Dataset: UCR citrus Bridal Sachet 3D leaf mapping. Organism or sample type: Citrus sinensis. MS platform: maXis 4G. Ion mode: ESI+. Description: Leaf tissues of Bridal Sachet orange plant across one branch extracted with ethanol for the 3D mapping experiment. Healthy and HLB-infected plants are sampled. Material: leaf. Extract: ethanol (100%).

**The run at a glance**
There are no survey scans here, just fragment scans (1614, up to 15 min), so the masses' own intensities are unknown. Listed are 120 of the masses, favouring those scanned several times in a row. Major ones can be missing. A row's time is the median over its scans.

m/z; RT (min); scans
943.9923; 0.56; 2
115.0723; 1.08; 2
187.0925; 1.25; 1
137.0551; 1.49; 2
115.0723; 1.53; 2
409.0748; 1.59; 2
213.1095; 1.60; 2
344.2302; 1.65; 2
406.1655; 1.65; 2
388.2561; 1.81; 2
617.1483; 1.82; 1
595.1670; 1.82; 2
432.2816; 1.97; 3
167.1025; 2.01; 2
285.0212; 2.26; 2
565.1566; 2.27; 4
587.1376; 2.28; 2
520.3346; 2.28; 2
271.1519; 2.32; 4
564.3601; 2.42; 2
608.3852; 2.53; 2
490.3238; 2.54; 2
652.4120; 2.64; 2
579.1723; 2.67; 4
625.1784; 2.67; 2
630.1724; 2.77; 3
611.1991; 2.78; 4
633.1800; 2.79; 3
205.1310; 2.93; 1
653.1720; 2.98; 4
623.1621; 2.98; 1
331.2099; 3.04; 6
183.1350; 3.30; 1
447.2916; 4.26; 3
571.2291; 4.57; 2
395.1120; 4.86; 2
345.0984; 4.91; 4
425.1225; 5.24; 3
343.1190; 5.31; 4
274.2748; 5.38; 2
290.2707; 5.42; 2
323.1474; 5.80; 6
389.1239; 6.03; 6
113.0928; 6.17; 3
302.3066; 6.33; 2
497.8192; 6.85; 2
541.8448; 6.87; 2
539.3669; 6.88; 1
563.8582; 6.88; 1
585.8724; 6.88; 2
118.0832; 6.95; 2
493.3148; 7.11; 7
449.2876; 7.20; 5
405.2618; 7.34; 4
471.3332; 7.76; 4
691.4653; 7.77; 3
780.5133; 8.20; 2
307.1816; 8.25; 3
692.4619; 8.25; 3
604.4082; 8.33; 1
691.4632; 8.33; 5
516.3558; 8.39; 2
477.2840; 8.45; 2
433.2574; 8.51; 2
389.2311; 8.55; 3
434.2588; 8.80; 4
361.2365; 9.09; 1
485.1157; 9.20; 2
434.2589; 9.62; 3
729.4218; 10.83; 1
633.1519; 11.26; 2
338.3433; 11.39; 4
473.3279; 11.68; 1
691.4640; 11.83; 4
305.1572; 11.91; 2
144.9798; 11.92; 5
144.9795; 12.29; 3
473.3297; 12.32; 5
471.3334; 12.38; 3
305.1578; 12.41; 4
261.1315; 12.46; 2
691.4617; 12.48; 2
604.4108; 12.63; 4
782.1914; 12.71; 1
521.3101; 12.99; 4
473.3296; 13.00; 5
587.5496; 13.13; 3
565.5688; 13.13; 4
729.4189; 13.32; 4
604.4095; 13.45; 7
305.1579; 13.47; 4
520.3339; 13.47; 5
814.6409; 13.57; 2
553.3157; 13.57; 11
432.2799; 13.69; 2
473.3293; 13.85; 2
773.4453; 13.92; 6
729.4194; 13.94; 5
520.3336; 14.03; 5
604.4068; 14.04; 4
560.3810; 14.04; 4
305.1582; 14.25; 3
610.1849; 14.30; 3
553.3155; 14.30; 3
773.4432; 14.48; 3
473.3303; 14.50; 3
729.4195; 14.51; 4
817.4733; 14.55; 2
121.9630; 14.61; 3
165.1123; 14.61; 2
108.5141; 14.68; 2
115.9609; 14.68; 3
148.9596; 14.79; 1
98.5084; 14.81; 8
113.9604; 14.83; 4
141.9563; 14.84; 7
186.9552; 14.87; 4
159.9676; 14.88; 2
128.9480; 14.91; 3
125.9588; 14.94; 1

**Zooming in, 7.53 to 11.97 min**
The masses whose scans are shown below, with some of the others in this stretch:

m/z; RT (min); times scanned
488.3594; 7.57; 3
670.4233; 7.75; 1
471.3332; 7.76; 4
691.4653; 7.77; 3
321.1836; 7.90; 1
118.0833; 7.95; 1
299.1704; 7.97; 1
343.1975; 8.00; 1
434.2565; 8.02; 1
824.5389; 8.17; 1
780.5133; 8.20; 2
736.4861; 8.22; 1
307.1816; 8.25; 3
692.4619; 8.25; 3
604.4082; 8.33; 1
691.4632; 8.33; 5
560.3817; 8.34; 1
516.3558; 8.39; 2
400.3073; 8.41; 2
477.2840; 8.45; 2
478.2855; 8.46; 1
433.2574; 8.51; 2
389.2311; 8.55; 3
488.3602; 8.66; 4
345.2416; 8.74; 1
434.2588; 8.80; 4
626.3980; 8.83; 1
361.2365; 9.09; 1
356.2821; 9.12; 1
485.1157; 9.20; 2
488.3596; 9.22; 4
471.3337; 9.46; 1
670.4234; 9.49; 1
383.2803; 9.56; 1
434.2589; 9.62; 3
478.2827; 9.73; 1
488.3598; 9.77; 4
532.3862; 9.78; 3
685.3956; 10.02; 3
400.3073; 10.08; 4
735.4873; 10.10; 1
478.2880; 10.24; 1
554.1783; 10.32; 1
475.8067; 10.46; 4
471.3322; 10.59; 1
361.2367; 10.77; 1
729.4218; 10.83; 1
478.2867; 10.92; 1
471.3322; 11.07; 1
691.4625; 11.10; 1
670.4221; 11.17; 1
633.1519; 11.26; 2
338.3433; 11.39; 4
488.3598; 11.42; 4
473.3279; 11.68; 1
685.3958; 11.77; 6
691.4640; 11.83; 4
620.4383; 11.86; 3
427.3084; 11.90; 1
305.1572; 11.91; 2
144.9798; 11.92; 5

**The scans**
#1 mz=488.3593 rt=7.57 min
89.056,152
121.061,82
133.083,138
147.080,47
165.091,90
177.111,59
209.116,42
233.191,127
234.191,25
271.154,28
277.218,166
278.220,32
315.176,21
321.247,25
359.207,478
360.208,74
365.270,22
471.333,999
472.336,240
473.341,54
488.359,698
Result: [M+NH4]+ of C26H46O7, probably CC(C)(C)CC(C)(C)c1ccc(OCCOCCOCCOCCOCCOCCO)cc1. Likely class: Benzene and substituted derivatives.
Ranked candidates for C26H46O7 [M+NH4]+:
0.76 CC(C)(C)CC(C)(C)c1ccc(OCCOCCOCCOCCOCCOCCO)cc1
0.24 something else
Assigned peaks:
488.359 precursor
471.333 C26H47O7+ (NH3 lost)
359.207 C18H31O7+ from *c1ccc(OCCOCCOCCOCCOCCOCCO)cc1
209.116 C12H17O3+
165.091 C10H13O2+
147.080 C10H11O+

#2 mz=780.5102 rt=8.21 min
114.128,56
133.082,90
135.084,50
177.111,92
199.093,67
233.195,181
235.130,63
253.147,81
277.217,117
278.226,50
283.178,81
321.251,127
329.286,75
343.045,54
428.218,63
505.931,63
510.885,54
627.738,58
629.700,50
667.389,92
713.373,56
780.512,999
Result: Low-mass fragments fit 114.128 C7H16N+. Formula: undetermined. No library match.

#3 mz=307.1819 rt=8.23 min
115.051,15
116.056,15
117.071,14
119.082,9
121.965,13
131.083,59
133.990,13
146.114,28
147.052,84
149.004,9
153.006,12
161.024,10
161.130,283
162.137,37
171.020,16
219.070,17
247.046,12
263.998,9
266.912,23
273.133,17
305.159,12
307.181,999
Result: The ion is C20H23N2O+. This scan alone may not settle the call.

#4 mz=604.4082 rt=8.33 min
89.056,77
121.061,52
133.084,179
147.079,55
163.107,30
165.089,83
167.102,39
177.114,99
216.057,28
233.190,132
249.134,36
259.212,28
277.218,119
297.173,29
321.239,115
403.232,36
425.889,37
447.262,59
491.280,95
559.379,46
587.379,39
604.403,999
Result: Tentative composition C28H62NO10S+. This spectrum alone may not be enough to confirm it.
Assigned peaks:
604.403 precursor
587.379 C28H59O10S+ (NH3 lost)
321.239 C20H33O3+
297.173 C13H29O5S+
277.218 C15H33O2S+
249.134 C11H21O6+
165.089 C10H13O2+
147.079 C10H11O+

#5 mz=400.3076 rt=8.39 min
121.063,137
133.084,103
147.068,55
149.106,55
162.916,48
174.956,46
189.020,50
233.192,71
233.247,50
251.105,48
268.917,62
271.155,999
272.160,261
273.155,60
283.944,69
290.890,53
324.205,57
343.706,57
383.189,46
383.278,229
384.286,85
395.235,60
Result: Tentatively Triton X-45(n=4), CC(C)(C)CC(C)(C)c1ccc(OCCOCCOCCOCCO)cc1 (C22H38O5, [M+NH4]+). This scan alone may not settle the call.
Ranked candidates for C22H38O5 [M+NH4]+:
0.52 Triton X-45(n=4), CC(C)(C)CC(C)(C)c1ccc(OCCOCCOCCOCCO)cc1
0.48 something else
Assigned peaks:
383.278 C22H39O5+ (NH3 lost)
271.155 C14H23O5+ (C8H19N lost)

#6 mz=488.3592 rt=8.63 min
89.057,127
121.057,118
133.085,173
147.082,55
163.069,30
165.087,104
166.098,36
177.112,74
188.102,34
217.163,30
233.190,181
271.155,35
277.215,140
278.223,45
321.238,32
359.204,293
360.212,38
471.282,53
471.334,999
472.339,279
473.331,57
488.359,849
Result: [M+NH4]+ of C26H46O7, probably CC(C)(C)CC(C)(C)c1ccc(OCCOCCOCCOCCOCCOCCO)cc1. Likely class: Benzene and substituted derivatives.
Ranked candidates for C26H46O7 [M+NH4]+:
0.74 CC(C)(C)CC(C)(C)c1ccc(OCCOCCOCCOCCOCCOCCO)cc1
0.26 something else
Assigned peaks:
488.359 precursor
471.334 C26H47O7+ (NH3 lost)
359.204 C18H31O7+ from *c1ccc(OCCOCCOCCOCCOCCOCCO)cc1

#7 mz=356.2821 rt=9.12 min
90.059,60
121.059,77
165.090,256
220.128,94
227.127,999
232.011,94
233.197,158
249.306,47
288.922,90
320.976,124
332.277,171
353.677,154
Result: Tentative composition C20H38NO4+. This scan alone may not settle the call.
Assigned peaks:
227.127 C12H19O4+ (C8H19N lost)
165.090 C10H13O2+

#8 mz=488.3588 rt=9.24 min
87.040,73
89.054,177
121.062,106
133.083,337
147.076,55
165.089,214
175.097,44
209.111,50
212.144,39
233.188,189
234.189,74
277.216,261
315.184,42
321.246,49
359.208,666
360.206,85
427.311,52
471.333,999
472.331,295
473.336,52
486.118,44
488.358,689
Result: Ion C26H50NO7+, likely [M+NH4]+ of C26H46O7; structure open. This scan alone may not settle the call.
Ranked candidates for C26H46O7 [M+NH4]+:
0.47 CC(C)(C)CC(C)(C)c1ccc(OCCOCCOCCOCCOCCOCCO)cc1
0.53 something else
Assigned peaks:
488.358 precursor
471.333 C26H47O7+ (NH3 lost)
359.208 C18H31O7+ (C8H19N lost)
175.097 C8H15O4+
165.089 C10H13O2+

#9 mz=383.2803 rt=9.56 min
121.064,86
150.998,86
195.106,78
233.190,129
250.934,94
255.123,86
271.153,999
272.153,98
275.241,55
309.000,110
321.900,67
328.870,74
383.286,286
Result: Tentatively Triton X-45(n=4), CC(C)(C)CC(C)(C)c1ccc(OCCOCCOCCOCCO)cc1 (C22H38O5, [M+H]+). This scan alone may not settle the call.
Ranked candidates for C22H38O5 [M+H]+:
0.61 Triton X-45(n=4), CC(C)(C)CC(C)(C)c1ccc(OCCOCCOCCOCCO)cc1
0.39 something else
Assigned peaks:
271.153 C14H23O5+ (C8H16 lost)
255.123 C13H19O5+ (C9H20 lost)

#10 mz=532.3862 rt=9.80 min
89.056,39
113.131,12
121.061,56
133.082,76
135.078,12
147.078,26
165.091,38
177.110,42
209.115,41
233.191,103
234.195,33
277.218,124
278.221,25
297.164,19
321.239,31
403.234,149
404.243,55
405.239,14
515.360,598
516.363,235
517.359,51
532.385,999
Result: [M+NH4]+ of C28H50O8, probably CC(C)(C)CC(C)(C)c1ccc(OCCOCCOCCOCCOCCOCCOCCO)cc1.
Ranked candidates for C28H50O8 [M+NH4]+:
0.76 CC(C)(C)CC(C)(C)c1ccc(OCCOCCOCCOCCOCCOCCOCCO)cc1
0.04 CCCCCC(C)(C)c1ccc(OCCOCCOCCOCCOCCOCCOCCO)cc1
0.20 something else
Assigned peaks:
532.385 precursor
515.360 C28H51O8+ (NH3 lost)
403.234 C20H35O8+ from *c1ccc(OCCOCCOCCOCCOCCOCCOCCO)cc1
277.218 C18H29O2+ from *CCOCCOc1ccc(C(C)(C)CC(C)(C)C)cc1
209.115 C12H17O3+
165.091 C10H13O2+

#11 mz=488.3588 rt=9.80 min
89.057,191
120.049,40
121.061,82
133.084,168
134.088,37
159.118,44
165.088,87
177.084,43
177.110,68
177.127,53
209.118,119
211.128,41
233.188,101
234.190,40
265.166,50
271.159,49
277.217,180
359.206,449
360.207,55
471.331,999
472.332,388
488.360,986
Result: [M+NH4]+ of C26H46O7, probably CC(C)(C)CC(C)(C)c1ccc(OCCOCCOCCOCCOCCOCCO)cc1.
Ranked candidates for C26H46O7 [M+NH4]+:
0.74 CC(C)(C)CC(C)(C)c1ccc(OCCOCCOCCOCCOCCOCCO)cc1
0.26 something else
Assigned peaks:
488.360 precursor
471.331 C26H47O7+ (NH3 lost)
359.206 C18H31O7+ from *c1ccc(OCCOCCOCCOCCOCCOCCO)cc1
209.118 C12H17O3+
177.127 C12H17O+
159.118 C12H15+

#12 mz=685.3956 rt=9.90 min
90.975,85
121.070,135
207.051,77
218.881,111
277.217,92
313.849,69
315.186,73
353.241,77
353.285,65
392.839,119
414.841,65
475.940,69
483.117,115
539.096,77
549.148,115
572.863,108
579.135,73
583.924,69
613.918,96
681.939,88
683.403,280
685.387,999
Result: Tentative composition C34H62KO11+. Another ion of the same compound would help confirm this.

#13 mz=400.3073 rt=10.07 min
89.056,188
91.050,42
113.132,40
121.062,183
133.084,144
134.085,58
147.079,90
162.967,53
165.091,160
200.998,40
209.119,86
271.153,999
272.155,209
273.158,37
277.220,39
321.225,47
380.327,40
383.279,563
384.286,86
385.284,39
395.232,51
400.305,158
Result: Tentatively Triton X-45(n=4), CC(C)(C)CC(C)(C)c1ccc(OCCOCCOCCOCCO)cc1 (C22H38O5, [M+NH4]+).
Ranked candidates for C22H38O5 [M+NH4]+:
0.65 Triton X-45(n=4), CC(C)(C)CC(C)(C)c1ccc(OCCOCCOCCOCCO)cc1
0.03 CCCCCC(C)(C)c1ccc(OCCOCCOCCOCCO)cc1
0.32 something else
Assigned peaks:
400.305 precursor
383.279 C22H39O5+ (NH3 lost)
271.153 C14H23O5+ (C8H19N lost)
165.091 C10H13O2+
147.079 C10H11O+
113.132 C8H17+

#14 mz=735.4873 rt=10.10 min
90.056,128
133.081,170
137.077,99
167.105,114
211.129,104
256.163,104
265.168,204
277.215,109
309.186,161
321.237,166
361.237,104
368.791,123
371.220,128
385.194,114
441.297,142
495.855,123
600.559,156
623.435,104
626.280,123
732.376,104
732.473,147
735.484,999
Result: Tentative composition C38H71O13+. This scan alone may not settle the call.

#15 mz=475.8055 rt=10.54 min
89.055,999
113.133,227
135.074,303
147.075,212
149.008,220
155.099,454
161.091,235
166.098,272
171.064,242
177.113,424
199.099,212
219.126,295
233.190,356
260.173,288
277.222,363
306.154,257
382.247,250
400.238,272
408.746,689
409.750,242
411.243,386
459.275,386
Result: Low-mass fragments fit 147.075 C5H11N2O3+, 113.133 C8H17+. Formula: undetermined. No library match.

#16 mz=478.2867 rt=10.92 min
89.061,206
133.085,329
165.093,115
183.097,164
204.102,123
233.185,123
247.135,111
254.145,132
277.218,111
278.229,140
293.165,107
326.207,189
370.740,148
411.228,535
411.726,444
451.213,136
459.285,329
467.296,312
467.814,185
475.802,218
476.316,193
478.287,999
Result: Low-mass fragments fit 89.061 C4H9O2+. Commonly read as 89.061 (polyethylene glycol unit), though other structures fit. Formula: undetermined. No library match.

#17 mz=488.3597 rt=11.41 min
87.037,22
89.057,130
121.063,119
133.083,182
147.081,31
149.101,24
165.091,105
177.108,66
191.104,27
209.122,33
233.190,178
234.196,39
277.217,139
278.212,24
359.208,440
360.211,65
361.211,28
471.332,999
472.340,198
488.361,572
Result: [M+NH4]+ of C26H46O7, probably CC(C)(C)CC(C)(C)c1ccc(OCCOCCOCCOCCOCCOCCO)cc1.
Ranked candidates for C26H46O7 [M+NH4]+:
0.76 CC(C)(C)CC(C)(C)c1ccc(OCCOCCOCCOCCOCCOCCO)cc1
0.24 something else
Assigned peaks:
488.361 precursor
471.332 C26H47O7+ (NH3 lost)
359.208 C18H31O7+ from *c1ccc(OCCOCCOCCOCCOCCOCCO)cc1
165.091 C10H13O2+

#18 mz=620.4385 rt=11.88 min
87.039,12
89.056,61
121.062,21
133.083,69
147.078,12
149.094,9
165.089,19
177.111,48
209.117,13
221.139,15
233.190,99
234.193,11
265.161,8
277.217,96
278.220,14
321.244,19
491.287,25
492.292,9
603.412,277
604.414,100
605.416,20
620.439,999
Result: Tentatively Igepal CA, CC(C)(C)CC(C)(C)c1ccc(OCCOCCOCCOCCOCCOCCOCCOCCOCCO)cc1 (C32H58O10, [M+NH4]+). Likely class: Benzene and substituted derivatives.
Ranked candidates for C32H58O10 [M+NH4]+:
0.60 Igepal CA, CC(C)(C)CC(C)(C)c1ccc(OCCOCCOCCOCCOCCOCCOCCOCCOCCO)cc1
0.13 CCCCCCCCc1ccc(OCCOCCOCCOCCOCCOCCOCCOCCOCCO)cc1
0.27 something else
Assigned peaks:
620.439 precursor
603.412 C32H59O10+ (NH3 lost)
491.287 C24H43O10+ (C8H19N lost)
277.217 C18H29O2+
221.139 C10H21O5+
209.117 C12H17O3+
165.089 C10H13O2+

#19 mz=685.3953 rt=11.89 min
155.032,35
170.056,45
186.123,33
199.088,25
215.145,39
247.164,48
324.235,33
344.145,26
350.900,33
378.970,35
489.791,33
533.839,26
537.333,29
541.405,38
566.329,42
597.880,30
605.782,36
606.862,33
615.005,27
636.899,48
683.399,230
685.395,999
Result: Tentative composition C37H58NaO10+. This scan alone may not settle the call.

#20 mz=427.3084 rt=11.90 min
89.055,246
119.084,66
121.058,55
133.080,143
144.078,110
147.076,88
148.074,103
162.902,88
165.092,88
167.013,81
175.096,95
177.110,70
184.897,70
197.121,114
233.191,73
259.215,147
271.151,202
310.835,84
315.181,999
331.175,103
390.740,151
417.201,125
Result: Tentative composition C24H43O6+. Another ion of the same compound would help confirm this.
Assigned peaks:
315.181 C16H27O6+ (C8H16 lost)
271.151 C14H23O5+ (C10H20O lost)
175.096 C8H15O4+
165.092 C10H13O2+
119.084 C9H11+

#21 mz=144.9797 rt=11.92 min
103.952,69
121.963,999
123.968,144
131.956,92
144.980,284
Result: Likely inorganic or metal-containing ion. This scan alone may not settle the call.

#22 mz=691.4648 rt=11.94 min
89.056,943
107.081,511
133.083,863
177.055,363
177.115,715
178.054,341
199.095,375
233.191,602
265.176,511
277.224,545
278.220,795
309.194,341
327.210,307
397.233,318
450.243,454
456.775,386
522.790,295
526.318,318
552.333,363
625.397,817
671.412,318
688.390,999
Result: Tentative composition C36H67O12+. This scan alone may not settle the call. Much of the strong signal is not assigned to this ion.

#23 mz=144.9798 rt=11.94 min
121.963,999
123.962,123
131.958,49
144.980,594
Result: Likely inorganic or metal-containing ion. This scan alone may not settle the call.

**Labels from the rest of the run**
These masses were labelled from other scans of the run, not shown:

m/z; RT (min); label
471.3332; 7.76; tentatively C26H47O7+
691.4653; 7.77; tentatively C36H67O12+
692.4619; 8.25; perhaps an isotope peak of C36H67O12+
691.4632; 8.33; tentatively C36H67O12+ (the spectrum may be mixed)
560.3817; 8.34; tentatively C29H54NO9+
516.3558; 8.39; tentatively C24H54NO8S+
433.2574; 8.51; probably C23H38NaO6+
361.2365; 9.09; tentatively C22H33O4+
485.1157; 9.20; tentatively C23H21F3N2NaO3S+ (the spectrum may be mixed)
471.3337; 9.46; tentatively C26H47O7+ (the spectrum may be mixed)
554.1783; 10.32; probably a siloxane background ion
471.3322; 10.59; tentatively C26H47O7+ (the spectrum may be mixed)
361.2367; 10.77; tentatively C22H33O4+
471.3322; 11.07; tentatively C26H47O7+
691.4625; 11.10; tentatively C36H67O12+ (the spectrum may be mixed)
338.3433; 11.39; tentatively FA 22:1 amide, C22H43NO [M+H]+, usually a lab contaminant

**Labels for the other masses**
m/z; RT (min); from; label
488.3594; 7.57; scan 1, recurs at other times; likely CC(C)(C)CC(C)(C)c1ccc(OCCOCCOCCOCCOCCOCCO)cc1, C26H46O7 [M+NH4]+, usually a lab contaminant (perhaps background, or a peak's tail)
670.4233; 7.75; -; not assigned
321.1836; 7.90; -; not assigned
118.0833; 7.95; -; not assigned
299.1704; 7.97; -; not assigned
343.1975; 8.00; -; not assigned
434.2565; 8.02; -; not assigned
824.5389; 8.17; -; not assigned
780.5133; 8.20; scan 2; not assigned
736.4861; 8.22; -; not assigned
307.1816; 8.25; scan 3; probably C20H23N2O+
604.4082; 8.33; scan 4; tentatively C28H62NO10S+
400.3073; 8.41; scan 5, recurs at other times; tentatively Triton X-45(n=4), C22H38O5 [M+NH4]+, usually a lab contaminant (perhaps background, or a peak's tail)
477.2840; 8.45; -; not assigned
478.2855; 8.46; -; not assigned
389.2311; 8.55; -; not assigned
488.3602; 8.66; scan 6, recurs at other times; likely CC(C)(C)CC(C)(C)c1ccc(OCCOCCOCCOCCOCCOCCO)cc1, C26H46O7 [M+NH4]+, usually a lab contaminant (perhaps background, or a peak's tail)
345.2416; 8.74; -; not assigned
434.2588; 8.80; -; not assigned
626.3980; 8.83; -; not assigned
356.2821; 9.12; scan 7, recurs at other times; tentatively C20H38NO4+ (perhaps background, or a peak's tail)
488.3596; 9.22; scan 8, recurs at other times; probably C26H46O7 [M+NH4]+ (perhaps background, or a peak's tail)
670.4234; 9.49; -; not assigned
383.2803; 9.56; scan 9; tentatively Triton X-45(n=4), C22H38O5 [M+H]+, usually a lab contaminant
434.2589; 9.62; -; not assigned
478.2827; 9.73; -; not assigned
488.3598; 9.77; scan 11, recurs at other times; likely CC(C)(C)CC(C)(C)c1ccc(OCCOCCOCCOCCOCCOCCO)cc1, C26H46O7 [M+NH4]+, usually a lab contaminant (perhaps background, or a peak's tail)
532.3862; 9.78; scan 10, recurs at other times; likely CC(C)(C)CC(C)(C)c1ccc(OCCOCCOCCOCCOCCOCCOCCO)cc1, C28H50O8 [M+NH4]+, usually a lab contaminant (perhaps background, or a peak's tail)
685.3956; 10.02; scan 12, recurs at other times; tentatively C34H62KO11+ (perhaps background, or a peak's tail)
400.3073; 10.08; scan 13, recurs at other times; tentatively Triton X-45(n=4), C22H38O5 [M+NH4]+, usually a lab contaminant (perhaps background, or a peak's tail)
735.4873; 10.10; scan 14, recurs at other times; tentatively C38H71O13+ (perhaps background, or a peak's tail)
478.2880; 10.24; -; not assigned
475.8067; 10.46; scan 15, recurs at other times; not assigned (perhaps background, or a peak's tail)
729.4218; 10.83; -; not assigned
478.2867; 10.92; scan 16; not assigned
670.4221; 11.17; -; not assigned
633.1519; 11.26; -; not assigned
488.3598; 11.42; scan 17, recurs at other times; likely CC(C)(C)CC(C)(C)c1ccc(OCCOCCOCCOCCOCCOCCO)cc1, C26H46O7 [M+NH4]+, usually a lab contaminant (perhaps background, or a peak's tail)
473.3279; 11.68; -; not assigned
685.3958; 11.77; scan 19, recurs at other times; tentatively C37H58NaO10+ (perhaps background, or a peak's tail)
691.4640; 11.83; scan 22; tentatively C36H67O12+ (the spectrum may be mixed)
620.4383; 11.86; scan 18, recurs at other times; tentatively Igepal CA, C32H58O10 [M+NH4]+, usually a lab contaminant (perhaps background, or a peak's tail)
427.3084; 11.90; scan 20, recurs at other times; tentatively C24H43O6+ (perhaps background, or a peak's tail)
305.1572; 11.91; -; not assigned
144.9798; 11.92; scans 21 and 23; probably an inorganic or metal-containing ion